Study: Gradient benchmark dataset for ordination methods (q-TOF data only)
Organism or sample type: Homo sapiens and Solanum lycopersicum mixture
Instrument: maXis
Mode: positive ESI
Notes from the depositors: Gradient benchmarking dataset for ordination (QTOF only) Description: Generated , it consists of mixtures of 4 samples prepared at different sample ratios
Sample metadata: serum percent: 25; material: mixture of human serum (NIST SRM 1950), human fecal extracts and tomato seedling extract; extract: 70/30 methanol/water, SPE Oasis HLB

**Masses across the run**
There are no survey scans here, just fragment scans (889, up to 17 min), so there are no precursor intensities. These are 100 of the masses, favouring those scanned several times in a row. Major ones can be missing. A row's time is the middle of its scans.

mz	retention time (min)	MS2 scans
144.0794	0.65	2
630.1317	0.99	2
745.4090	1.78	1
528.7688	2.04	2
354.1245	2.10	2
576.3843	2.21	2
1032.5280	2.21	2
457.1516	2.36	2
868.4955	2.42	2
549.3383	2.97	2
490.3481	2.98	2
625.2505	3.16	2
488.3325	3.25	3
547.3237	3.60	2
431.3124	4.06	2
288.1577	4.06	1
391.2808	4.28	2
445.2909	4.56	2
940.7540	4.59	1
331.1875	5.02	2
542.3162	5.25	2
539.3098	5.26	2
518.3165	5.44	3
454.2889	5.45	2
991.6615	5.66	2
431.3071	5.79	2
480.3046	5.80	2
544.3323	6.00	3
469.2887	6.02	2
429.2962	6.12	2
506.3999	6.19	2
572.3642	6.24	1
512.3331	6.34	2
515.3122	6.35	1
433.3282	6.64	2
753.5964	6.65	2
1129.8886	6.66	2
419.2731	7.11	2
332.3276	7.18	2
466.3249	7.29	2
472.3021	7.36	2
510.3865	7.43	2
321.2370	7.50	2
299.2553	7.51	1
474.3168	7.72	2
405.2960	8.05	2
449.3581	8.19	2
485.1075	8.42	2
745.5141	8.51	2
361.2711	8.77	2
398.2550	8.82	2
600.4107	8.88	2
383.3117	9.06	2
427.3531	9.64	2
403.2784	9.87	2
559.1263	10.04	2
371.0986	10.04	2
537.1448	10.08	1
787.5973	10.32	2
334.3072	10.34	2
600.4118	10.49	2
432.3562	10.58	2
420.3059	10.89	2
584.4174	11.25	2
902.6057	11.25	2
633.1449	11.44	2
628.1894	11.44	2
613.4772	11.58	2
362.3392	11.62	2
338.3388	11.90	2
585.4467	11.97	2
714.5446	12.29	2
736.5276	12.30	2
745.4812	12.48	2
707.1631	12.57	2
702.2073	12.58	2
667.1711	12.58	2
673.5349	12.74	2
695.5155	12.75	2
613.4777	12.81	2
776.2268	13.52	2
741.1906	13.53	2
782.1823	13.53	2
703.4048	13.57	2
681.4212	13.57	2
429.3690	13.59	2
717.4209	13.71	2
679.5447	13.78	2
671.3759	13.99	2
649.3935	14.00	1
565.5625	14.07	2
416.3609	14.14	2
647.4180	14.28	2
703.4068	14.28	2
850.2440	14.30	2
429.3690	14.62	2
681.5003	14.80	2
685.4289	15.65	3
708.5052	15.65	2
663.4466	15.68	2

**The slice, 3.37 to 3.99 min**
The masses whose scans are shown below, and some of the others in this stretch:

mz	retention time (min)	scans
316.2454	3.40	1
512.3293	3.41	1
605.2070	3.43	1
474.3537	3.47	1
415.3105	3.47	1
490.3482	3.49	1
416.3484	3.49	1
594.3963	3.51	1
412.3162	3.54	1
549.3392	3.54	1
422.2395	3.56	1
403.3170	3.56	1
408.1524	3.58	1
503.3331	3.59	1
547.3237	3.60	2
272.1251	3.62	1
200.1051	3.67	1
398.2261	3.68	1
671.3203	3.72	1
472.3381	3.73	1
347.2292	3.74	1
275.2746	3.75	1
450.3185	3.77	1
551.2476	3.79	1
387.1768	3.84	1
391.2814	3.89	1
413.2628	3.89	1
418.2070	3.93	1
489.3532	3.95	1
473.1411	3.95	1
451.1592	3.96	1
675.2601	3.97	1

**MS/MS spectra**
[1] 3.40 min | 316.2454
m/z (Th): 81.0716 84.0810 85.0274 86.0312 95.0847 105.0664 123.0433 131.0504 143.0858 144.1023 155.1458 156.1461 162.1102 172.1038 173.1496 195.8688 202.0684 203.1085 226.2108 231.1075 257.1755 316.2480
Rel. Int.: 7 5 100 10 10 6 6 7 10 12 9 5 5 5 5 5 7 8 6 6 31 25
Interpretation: Fragments are those of a acylcarnitine. Mass fits CAR 10:0, C17H33NO4, as [M+H]+.
Peak formulas, by exact mass:
84.0810: C5H10N+
85.0274: C4H5O2+
95.0847: C7H11+
123.0433: C7H7O2+
143.0858: C11H11+
144.1023: C7H14NO2+ (C10H20O2 lost)
316.2480: C17H34NO4+ (precursor)

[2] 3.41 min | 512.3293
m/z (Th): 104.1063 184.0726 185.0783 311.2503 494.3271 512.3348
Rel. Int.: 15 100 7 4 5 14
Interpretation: A weak lead: LPC 16:0;O, C24H50NO8P, [M+H]+.
Peak formulas, by exact mass:
104.1063: C5H14NO+
184.0726: C5H15NO4P+
512.3348: C24H51NO8P+ (precursor)

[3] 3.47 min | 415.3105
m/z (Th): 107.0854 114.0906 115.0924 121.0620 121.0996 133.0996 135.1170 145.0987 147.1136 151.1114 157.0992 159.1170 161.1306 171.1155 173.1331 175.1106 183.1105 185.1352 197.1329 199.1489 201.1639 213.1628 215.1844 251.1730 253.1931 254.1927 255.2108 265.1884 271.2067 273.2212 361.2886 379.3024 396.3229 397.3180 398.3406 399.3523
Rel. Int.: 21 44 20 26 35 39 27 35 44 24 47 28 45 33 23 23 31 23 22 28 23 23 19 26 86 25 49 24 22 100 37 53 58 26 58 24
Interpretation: Small ions: 171.1155 C13H15+, 159.1170 C12H15+, 151.1114 C10H15O+, 135.1170 C10H15+, 107.0854 C8H11+. No formula scored well. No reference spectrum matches.

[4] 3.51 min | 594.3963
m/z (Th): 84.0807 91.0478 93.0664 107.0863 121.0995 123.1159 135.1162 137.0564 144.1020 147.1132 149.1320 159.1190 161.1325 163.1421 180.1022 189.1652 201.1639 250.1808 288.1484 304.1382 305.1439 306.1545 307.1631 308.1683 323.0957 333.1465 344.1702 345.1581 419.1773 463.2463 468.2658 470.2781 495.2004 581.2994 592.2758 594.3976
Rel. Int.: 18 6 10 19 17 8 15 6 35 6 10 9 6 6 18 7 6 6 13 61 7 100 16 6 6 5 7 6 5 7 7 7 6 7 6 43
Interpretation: Small ions: 161.1325 C12H17+, 149.1320 C11H17+, 144.1020 C7H14NO2+, 135.1162 C10H15+, 123.1159 C9H15+, 84.0807 C5H10N+. Possible markers: 84.0807 (lysine or pipecolate immonium). No formula scored well. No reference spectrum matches.

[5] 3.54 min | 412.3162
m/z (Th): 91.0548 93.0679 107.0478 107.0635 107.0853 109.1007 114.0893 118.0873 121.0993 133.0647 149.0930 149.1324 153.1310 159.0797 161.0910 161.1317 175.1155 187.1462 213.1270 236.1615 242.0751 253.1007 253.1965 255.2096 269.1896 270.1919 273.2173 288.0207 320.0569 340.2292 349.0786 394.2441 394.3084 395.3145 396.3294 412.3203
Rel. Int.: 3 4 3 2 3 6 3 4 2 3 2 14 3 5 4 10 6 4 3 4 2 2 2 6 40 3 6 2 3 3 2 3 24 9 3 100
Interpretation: The ion is C27H42NO2+.
Peak formulas, by exact mass:
91.0548: C7H7+
107.0853: C8H11+
109.1007: C8H13+
133.0647: C9H9O+
149.1324: C11H17+
159.0797: C11H11O+
161.1317: C12H17+
213.1270: C15H17O+ (C12H25NO lost)
255.2096: C19H27+ (C8H15NO2 lost)
269.1896: C19H25O+ (C8H17NO lost)
394.3084: C27H40NO+ (H2O lost)
412.3203: C27H42NO2+ (precursor)

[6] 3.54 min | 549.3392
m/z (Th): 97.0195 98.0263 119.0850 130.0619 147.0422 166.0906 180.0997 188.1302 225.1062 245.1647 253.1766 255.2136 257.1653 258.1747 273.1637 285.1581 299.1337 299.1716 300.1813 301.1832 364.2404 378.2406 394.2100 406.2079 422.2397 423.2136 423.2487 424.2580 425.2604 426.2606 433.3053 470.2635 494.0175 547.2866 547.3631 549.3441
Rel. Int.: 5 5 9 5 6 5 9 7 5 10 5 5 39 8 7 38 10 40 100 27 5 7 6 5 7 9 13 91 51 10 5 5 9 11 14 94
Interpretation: Ion formula probably C32H45N4O4+.
Peak formulas, by exact mass:
119.0850: C9H11+
245.1647: C15H21N2O+
257.1653: C16H21N2O+
273.1637: C21H21+
285.1581: C17H21N2O2+
299.1716: C13H23N4O4+
300.1813: C18H24N2O2+•
378.2406: C25H32NO2+ (C7H13N3O2 lost)
394.2100: C23H28N3O3+ (C9H17NO lost)
423.2487: C25H33N3O3+•
424.2580: C25H34N3O3+ (C7H11NO lost)
433.3053: C25H41N2O4+ (C7H4N2 lost)
549.3441: C32H45N4O4+ (precursor)

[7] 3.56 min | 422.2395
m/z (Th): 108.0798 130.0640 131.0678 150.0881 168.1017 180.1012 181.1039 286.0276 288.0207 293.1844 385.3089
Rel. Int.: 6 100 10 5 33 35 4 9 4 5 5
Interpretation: Ion C25H32N3O3+, likely [M+H]+ of C25H31N3O3; structure open.
Peak formulas, by exact mass:
108.0798: C7H10N+
130.0640: C9H8N+
168.1017: C9H14NO2+
180.1012: C10H14NO2+
293.1844: C16H25N2O3+ (C9H7N lost)

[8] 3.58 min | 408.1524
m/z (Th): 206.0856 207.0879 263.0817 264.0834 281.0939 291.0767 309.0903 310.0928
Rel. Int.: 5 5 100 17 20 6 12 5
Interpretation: Ion C22H22N3O5+, likely [M+H]+ of C22H21N3O5; structure open.
Ranked candidates for C22H21N3O5 [M+H]+:
0.23 CC(C)C(NC(=O)c1cc2c([nH]c3ccccc32)c(-c2ccc(CO)o2)n1)C(=O)O (in silico)
0.77 not listed
Peak formulas, by exact mass:
263.0817: C16H11N2O2+ (C6H11NO3 lost)
291.0767: C17H11N2O3+ (C5H11NO2 lost)

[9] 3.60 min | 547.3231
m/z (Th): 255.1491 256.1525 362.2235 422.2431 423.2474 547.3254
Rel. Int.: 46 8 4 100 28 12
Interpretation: Ion C32H43N4O4+, likely [M+H]+ of C32H42N4O4; structure open.
Peak formulas, by exact mass:
255.1491: C16H19N2O+
422.2431: C25H32N3O3+ (C7H11NO lost)
547.3254: C32H43N4O4+ (precursor)

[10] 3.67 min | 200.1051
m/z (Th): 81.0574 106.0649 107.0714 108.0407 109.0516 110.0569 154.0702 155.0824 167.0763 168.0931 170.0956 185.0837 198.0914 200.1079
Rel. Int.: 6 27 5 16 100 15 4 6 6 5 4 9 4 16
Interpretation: Ion C13H14NO+, likely [M+H]+ of C13H13NO; structure open.
Peak formulas, by exact mass:
106.0649: C7H8N+ (C6H6O lost)
109.0516: C6H7NO+•
170.0956: C12H12N+ (CH2O lost)
200.1079: C13H14NO+ (precursor)

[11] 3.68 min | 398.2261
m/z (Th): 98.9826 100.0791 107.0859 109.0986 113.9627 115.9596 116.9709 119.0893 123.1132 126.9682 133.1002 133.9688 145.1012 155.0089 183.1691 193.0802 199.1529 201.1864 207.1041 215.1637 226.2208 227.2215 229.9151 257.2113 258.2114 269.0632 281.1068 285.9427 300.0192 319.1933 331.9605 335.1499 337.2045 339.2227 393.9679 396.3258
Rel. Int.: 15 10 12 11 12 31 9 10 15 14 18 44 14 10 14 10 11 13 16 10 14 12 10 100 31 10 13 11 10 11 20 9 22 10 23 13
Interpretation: Fragments are those of a lysophosphatidylethanolamine. Mass fits LPE 12:0, C17H36NO7P, as [M+H]+. The spectrum gives chain length, not branching or attachment site.
Peak formulas, by exact mass:
107.0859: C8H11+
133.1002: C10H13+
145.1012: C11H13+
155.0089: C3H8O5P+
215.1637: C12H23O3+ (C5H14NO4P lost)
257.2113: C15H29O3+ (C2H8NO4P lost)

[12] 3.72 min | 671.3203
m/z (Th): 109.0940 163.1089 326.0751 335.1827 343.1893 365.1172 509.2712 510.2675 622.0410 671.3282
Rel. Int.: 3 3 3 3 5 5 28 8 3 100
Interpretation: Mass differences fit C6H10O5 to 509.2712. Tentative formulas, best first: C31H52NaO14+, score 0.26. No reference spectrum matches.

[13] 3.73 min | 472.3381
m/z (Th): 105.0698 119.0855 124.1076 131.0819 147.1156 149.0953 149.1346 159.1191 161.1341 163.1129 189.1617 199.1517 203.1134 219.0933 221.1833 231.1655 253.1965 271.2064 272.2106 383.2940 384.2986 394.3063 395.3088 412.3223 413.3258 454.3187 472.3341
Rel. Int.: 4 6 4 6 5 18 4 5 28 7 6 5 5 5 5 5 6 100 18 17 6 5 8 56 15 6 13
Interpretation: The ion is C29H46NO4+. A better scan would help confirm this.

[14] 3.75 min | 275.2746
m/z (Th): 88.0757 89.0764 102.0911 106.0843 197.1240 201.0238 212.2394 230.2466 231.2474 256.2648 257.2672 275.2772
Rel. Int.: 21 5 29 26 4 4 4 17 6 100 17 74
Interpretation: No formula scored well. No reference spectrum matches.

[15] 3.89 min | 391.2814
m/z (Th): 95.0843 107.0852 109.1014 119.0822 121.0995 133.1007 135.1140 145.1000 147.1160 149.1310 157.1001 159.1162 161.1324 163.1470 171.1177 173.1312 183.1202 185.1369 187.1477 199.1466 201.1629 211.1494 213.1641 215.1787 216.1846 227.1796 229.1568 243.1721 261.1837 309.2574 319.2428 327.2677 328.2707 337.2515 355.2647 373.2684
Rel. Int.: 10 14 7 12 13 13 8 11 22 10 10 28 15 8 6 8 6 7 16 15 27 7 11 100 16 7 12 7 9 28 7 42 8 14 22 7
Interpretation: [M+H]+, C24H38O4, CC(CCC(=O)O)C1CCC2C3CCC4CC(O)CCC4(C)C3CC(=O)C12C, 12-Ketolithocholic acid [level 2].
Peak formulas, by exact mass:
95.0843: C7H11+
107.0852: C8H11+
109.1014: C8H13+
133.1007: C10H13+
145.1000: C11H13+
147.1160: C11H15+
149.1310: C11H17+
157.1001: C12H13+
159.1162: C12H15+
161.1324: C12H17+
163.1470: C12H19+
173.1312: C13H17+
187.1477: C14H19+
199.1466: C15H19+ (C9H20O4 lost)
201.1629: C15H21+ (C9H18O4 lost)
213.1641: C16H21+ (C8H18O4 lost)
215.1787: C16H23+ (C8H16O4 lost)
227.1796: C17H23+ (C7H16O4 lost)
229.1568: C16H21O+ (C8H18O3 lost)
261.1837: C17H25O2+ (C7H14O2 lost)
309.2574: C23H33+
327.2677: C23H35O+ (CH2O2 + H2O lost)
337.2515: C24H33O+ (3 H2O lost)

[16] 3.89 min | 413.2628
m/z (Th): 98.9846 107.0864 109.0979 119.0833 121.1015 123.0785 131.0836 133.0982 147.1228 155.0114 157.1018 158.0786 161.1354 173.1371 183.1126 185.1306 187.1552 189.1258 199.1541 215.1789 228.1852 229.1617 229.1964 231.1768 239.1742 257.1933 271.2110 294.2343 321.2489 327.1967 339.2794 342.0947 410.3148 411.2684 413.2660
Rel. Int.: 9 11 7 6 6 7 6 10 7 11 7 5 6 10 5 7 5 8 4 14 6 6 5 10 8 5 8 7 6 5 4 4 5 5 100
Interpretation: Appears at about the same time as scan 15, and together they fit one molecule, C24H38O4, as [M+H]+ there and [M+Na]+ here. The ion is then C24H38NaO4+.

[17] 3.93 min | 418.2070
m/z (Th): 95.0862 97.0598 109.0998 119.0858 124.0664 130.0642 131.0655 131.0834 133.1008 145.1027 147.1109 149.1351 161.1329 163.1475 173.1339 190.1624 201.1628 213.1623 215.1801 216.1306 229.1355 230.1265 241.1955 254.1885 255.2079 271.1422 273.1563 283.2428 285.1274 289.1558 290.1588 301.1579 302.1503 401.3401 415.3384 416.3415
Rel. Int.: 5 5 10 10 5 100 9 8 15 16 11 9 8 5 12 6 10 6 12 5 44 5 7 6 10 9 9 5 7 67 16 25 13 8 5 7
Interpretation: Ion formula probably C25H28N3O3+. A better scan would help confirm this.
Peak formulas, by exact mass:
119.0858: C9H11+
130.0642: C9H8N+
133.1008: C10H13+
161.1329: C12H17+
163.1475: C12H19+
201.1628: C15H21+
213.1623: C16H21+
254.1885: C18H24N+ (C7H4N2O3 lost)
271.1422: C16H19N2O2+ (C9H9NO lost)
285.1274: C21H17O+ (C4H11N3O2 lost)
289.1558: C19H19N3+•
301.1579: C22H21O+ (C3H7N3O2 lost)
302.1503: C16H20N3O3+ (C9H8 lost)

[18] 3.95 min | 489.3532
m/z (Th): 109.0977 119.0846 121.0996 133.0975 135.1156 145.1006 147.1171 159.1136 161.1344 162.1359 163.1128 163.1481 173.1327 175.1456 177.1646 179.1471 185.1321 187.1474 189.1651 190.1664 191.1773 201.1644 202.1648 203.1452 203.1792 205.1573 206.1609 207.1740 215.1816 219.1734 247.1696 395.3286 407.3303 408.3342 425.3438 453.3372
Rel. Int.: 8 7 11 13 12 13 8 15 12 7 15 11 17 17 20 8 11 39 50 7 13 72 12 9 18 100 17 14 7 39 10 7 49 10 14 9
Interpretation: Ion formula probably C30H49O5+. This spectrum alone may not be enough to confirm it.
Ranked candidates for C30H48O5 [M+H]+:
0.05 euscaphic acid, CC1CCC2(C(=O)O)CCC3(C)C(=CCC4C5(C)CC(O)C(O)C(C)(C)C5CCC43C)C2C1(C)O
0.03 bayogenin, CC1(C)CCC2(C(=O)O)CCC3(C)C(=CCC4C5(C)CC(O)C(O)C(C)(CO)C5CCC43C)C2C1
0.03 Asiatic Acid, CC1CCC2(C(=O)O)CCC3(C)C(=CCC4C5(C)CC(O)C(O)C(C)(CO)C5CCC43C)C2C1C
0.03 Madasiatic acid, CC1CCC2(C(=O)O)CCC3(C)C(=CCC4C5(C)CC(O)C(O)C(C)(C)C5C(O)CC43C)C2C1C
0.86 not listed
Peak formulas, by exact mass:
119.0846: C9H11+
135.1156: C10H15+
145.1006: C11H13+
147.1171: C11H15+
163.1481: C12H19+
173.1327: C13H17+
185.1321: C14H17+
187.1474: C14H19+
203.1792: C15H23+
205.1573: C14H21O+
207.1740: C14H23O+
219.1734: C15H23O+
247.1696: C16H23O2+
395.3286: C28H43O+ (C2H6O4 lost)
407.3303: C29H43O+

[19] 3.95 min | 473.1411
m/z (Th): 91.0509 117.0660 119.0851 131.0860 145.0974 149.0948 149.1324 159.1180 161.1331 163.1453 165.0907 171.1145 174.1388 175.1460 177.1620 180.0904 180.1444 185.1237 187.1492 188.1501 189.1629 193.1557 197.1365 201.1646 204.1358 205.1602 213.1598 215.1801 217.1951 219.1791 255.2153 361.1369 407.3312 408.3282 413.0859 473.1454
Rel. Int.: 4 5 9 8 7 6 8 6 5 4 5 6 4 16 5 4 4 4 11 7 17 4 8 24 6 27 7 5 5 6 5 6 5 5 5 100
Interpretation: The ion is C22H27ClN2NaO6+. Another ion of the same compound would help confirm this.
Peak formulas, by exact mass:
117.0660: C4H9N2O2+
119.0851: C9H11+
131.0860: C10H11+
149.0948: C10H13O+
149.1324: C11H17+
165.0907: C10H13O2+
174.1388: C13H18+•
189.1629: C14H21+
193.1557: C11H22NaO+
204.1358: C11H19NNaO+
217.1951: C16H25+
413.0859: C19H19ClN2NaO5+ (C3H8O lost)
473.1454: C22H27ClN2NaO6+ (precursor)

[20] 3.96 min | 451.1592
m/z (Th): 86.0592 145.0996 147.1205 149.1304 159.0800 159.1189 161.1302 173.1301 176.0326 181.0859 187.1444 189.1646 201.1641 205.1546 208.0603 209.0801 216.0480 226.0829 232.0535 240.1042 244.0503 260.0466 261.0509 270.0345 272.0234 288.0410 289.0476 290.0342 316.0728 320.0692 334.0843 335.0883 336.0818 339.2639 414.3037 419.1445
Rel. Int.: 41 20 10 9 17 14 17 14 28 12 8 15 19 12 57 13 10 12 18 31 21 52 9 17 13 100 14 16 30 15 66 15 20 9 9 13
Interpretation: [M+H]+ of C22H27ClN2O6; a weak lead is N-acetylamlodipine, CCOC(=O)C1=C(COCCNC(C)=O)NC(C)=C(C(=O)OC)C1c1ccccc1Cl or something close to it.
Ranked candidates for C22H27ClN2O6 [M+H]+:
0.43 N-acetylamlodipine, CCOC(=O)C1=C(COCCNC(C)=O)NC(C)=C(C(=O)OC)C1c1ccccc1Cl
0.57 not listed
Peak formulas, by exact mass:
86.0592: C4H8NO+
159.0800: C11H11O+
181.0859: C10H13O3+
187.1444: C9H19N2O2+
201.1641: C15H21+
205.1546: C9H21N2O3+
208.0603: C10H10NO4+
209.0801: C11H13O4+
226.0829: C8H17ClNO4+
260.0466: C14H11ClNO2+ (C8H17NO4 lost)
272.0234: C15H9ClO3+•
288.0410: C15H11ClNO3+ (C7H17NO3 lost)
289.0476: C12H14ClO6+ (C10H14N2 lost)
290.0342: C15H11ClO4+•
316.0728: C17H15ClNO3+ (C5H13NO3 lost)
320.0692: C19H13ClN2O+•
334.0843: C17H17ClNO4+ (C5H11NO2 lost)

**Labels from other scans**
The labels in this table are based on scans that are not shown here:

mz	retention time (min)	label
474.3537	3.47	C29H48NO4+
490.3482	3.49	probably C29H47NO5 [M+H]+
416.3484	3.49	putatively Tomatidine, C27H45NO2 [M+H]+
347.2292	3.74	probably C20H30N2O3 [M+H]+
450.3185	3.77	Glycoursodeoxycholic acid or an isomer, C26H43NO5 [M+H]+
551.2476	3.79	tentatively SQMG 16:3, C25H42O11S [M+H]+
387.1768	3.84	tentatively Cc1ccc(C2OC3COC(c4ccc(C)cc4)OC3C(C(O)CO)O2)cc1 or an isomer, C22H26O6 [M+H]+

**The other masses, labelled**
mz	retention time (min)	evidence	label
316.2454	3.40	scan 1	CAR 10:0, C17H33NO4 [M+H]+
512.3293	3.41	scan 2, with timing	tentatively LPC 16:0;O, C24H50NO8P [M+H]+, though it may just be [M+Na]+ of the molecule that gives 490.3482 (C29H47NO5)
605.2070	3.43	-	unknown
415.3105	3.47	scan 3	unknown
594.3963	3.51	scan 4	unknown
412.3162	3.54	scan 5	C27H42NO2+
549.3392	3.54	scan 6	tentatively C32H45N4O4+
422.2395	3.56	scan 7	probably C25H31N3O3 [M+H]+
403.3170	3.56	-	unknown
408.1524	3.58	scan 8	probably C22H21N3O5 [M+H]+
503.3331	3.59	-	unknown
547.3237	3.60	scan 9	probably C32H42N4O4 [M+H]+
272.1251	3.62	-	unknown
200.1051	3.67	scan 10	probably C13H13NO [M+H]+
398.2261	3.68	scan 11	LPE 12:0, C17H36NO7P [M+H]+
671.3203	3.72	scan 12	unknown
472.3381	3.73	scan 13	probably C29H46NO4+
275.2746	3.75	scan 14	unknown
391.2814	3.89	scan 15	putatively 12-Ketolithocholic acid, C24H38O4 [M+H]+
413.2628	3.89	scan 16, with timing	probably [M+Na]+ of the molecule that gives 391.2814 (putatively 12-Ketolithocholic acid)
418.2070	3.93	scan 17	tentatively C25H28N3O3+
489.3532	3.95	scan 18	tentatively C30H49O5+
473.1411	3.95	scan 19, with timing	probably [M+Na]+ of the molecule that gives 451.1592 (tentatively N-acetylamlodipine or an isomer)
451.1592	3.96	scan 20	tentatively N-acetylamlodipine or an isomer, C22H27ClN2O6 [M+H]+
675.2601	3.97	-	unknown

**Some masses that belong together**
- At 3.89 min, 2 masses probably come from one molecule, putatively 12-Ketolithocholic acid (C24H38O4): 391.2814 [M+H]+ and 413.2628 [M+Na]+.
- At 3.96 min, 2 masses probably come from one molecule, tentatively N-acetylamlodipine or an isomer (C22H27ClN2O6): 451.1592 [M+H]+ and 473.1411 [M+Na]+.